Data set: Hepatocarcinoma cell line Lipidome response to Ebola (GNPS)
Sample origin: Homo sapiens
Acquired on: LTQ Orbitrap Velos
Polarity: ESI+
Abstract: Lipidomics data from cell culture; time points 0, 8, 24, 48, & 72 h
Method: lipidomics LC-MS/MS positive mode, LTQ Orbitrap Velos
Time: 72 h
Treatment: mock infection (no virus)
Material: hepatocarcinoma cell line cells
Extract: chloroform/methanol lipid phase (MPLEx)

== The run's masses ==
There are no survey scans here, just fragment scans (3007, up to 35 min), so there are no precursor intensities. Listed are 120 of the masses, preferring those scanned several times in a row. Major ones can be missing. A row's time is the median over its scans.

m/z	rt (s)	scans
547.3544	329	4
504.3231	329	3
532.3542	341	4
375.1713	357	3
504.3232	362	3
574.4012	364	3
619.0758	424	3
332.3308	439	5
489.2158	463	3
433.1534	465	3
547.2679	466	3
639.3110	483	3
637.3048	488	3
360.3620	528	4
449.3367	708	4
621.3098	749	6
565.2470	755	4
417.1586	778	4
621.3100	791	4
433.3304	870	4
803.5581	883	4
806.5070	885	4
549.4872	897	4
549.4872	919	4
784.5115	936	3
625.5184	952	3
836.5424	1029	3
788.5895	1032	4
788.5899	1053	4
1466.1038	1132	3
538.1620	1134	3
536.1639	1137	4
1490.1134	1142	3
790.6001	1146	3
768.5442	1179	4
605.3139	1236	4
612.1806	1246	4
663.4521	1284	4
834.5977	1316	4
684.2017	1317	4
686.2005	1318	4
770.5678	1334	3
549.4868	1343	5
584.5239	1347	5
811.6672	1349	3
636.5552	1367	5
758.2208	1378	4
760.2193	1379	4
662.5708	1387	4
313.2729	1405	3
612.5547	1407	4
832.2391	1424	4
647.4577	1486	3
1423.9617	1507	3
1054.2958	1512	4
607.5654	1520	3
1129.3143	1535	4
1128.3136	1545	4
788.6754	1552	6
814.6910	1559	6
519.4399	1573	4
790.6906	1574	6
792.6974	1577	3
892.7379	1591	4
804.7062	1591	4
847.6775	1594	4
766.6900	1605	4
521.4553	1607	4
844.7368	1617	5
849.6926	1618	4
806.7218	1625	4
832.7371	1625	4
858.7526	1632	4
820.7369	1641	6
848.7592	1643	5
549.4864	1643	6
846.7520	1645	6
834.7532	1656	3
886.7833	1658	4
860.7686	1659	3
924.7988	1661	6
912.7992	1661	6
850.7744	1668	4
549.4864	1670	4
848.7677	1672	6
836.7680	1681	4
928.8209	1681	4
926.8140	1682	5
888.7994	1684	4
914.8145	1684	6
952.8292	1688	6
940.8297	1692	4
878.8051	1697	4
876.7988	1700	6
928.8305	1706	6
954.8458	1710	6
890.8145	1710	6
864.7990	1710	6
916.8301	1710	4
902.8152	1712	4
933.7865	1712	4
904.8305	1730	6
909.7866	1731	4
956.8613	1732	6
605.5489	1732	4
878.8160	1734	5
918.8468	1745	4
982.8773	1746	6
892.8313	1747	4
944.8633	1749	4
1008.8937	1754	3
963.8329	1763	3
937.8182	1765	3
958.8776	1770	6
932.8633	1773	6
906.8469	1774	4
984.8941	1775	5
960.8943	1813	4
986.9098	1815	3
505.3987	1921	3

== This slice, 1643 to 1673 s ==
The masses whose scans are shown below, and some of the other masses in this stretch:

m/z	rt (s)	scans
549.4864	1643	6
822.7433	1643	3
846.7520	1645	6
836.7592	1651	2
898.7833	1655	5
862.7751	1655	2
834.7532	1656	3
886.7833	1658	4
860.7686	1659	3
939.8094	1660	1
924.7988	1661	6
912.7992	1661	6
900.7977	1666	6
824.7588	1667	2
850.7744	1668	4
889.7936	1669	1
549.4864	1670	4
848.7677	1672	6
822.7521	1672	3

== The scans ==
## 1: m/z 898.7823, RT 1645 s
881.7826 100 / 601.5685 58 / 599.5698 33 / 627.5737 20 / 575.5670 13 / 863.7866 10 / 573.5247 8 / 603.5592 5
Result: Tentative composition C57H104NO6+. A better scan would help confirm this. Confidence 0.75.
Annotated peaks:
881.7826 C57H103NO5+•
627.5737 C42H75O3+
573.5247 C38H69O3+

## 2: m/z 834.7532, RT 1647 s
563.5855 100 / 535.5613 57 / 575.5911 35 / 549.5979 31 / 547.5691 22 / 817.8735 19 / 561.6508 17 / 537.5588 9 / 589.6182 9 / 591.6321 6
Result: The ion is C52H100NO6+. A better scan would help confirm this.

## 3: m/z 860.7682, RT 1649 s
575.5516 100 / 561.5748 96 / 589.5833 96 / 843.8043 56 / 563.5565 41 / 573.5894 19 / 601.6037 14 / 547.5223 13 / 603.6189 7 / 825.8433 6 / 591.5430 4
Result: Tentative composition C54H102NO6+. A better scan would help confirm this.

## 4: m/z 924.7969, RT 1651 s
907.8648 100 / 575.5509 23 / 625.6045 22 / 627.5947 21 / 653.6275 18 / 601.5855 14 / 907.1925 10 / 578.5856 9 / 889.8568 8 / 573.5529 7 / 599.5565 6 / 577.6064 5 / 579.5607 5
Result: Tentative composition C59H106NO6+. A better scan would help confirm this. Some main peaks are unassigned, so the spectrum may be mixed.

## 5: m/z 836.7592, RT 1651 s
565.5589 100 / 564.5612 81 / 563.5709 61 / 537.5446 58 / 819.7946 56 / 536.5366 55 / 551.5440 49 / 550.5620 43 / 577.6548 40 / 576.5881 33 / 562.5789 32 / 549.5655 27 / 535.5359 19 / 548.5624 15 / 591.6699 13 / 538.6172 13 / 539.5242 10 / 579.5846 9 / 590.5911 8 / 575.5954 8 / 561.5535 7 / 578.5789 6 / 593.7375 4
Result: Tentative composition C52H100NO6+. What was isolated is the M+2 isotope of that ion.

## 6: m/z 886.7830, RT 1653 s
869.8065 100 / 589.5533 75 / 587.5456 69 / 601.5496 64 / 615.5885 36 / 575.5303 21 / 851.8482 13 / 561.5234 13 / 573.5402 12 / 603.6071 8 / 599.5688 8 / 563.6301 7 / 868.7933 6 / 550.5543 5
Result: Tentative composition C56H104NO6+.

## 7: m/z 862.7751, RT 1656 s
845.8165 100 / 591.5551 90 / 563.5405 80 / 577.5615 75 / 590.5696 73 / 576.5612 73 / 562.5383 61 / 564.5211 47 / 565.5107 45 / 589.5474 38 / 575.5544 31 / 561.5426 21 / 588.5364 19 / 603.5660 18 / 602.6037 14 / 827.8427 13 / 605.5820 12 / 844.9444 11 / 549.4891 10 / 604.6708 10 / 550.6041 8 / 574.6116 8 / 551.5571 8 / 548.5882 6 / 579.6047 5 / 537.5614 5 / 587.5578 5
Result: Tentative composition C54H102NO6+. What was isolated is the M+2 isotope of that ion.

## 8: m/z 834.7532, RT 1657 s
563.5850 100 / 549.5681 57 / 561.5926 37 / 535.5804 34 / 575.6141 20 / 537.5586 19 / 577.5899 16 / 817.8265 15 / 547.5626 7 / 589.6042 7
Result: Tentative composition C52H100NO6+.

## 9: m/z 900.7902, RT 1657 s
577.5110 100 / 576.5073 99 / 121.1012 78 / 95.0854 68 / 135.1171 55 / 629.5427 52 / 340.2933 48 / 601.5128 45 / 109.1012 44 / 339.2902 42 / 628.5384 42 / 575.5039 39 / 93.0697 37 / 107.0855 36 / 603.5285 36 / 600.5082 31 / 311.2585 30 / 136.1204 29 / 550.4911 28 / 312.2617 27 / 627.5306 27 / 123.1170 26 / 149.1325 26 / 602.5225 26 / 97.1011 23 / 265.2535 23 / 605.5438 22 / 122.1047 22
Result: Tentative composition C57H104NO6+. What was isolated is the M+2 isotope of that ion. Confidence 0.70.

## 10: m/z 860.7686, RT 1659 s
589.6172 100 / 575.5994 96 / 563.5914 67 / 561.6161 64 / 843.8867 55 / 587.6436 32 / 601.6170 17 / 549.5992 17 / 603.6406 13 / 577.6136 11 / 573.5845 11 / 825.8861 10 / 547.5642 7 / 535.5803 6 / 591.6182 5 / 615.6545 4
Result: Tentative composition C54H102NO6+. Confidence 0.78.
Annotated peaks:
549.5992 C38H77O+
535.5803 C37H75O+

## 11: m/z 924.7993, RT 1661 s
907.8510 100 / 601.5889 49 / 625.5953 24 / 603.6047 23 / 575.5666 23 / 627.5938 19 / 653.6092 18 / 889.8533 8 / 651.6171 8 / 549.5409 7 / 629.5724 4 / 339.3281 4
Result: Tentative composition C59H106NO6+. A better scan would help confirm this.

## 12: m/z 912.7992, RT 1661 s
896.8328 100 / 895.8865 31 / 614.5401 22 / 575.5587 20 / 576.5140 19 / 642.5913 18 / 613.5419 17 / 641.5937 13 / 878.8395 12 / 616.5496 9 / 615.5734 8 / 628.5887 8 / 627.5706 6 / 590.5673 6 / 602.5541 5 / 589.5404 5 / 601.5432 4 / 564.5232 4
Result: Tentative composition C58H106NO6+. Some main peaks are unassigned, so the spectrum may be mixed.

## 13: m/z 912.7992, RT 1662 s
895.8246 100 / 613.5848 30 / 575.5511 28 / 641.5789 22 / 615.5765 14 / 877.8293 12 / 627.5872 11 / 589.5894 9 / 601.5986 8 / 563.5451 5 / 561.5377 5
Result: Tentative composition C58H106NO6+. Some main peaks are unassigned, so the spectrum may be mixed.

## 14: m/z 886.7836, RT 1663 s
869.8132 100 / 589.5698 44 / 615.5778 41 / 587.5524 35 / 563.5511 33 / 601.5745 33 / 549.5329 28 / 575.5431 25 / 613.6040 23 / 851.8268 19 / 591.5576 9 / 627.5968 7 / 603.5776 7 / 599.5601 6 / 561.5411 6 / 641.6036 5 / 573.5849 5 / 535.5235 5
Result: Tentative composition C56H104NO6+.

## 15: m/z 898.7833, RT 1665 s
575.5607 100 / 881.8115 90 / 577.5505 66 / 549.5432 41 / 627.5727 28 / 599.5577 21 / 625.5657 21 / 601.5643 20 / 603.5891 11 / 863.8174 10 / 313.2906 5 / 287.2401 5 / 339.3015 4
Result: Tentative composition C57H104NO6+.

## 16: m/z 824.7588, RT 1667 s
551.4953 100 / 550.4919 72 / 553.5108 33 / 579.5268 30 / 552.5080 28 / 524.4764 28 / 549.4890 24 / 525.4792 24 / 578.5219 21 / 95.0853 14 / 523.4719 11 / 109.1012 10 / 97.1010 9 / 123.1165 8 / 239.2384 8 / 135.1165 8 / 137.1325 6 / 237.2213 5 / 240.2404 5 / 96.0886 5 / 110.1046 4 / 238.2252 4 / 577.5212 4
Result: Tentative composition C51H100NO6+. What was isolated is the M+2 isotope of that ion.

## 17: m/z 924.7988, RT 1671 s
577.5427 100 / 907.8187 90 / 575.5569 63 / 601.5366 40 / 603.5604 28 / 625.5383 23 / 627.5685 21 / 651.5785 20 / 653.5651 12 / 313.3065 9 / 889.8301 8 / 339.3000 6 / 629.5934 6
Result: Tentative composition C59H106NO6+. Confidence 0.90. Class: Glycerolipids.
Annotated peaks:
625.5383 C38H73O6+
603.5604 C39H73NO3+•
575.5569 C42H71+

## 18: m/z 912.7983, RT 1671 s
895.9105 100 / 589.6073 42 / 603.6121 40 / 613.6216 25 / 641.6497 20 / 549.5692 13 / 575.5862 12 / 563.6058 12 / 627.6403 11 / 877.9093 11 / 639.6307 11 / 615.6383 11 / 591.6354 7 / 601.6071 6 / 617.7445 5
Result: Tentative composition C58H106NO6+.

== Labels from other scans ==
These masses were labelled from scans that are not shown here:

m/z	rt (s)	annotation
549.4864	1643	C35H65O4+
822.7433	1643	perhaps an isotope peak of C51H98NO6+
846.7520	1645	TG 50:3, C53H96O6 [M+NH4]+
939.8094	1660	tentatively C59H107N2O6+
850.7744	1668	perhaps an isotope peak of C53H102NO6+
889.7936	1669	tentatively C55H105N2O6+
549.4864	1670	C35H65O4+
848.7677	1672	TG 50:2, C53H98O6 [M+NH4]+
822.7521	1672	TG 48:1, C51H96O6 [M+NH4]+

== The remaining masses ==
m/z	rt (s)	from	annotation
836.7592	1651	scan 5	perhaps an isotope peak of C52H100NO6+
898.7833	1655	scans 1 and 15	tentatively C57H104NO6+
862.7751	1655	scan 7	perhaps an isotope peak of C54H102NO6+
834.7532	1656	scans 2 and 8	probably C52H100NO6+
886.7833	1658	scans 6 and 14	tentatively C56H104NO6+
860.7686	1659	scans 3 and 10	tentatively C54H102NO6+
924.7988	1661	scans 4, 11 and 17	tentatively C59H106NO6+ (the spectrum may be mixed)
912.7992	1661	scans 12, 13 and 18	tentatively C58H106NO6+ (the spectrum may be mixed)
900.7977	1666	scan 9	perhaps an isotope peak of C57H104NO6+
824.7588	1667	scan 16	perhaps an isotope peak of C51H100NO6+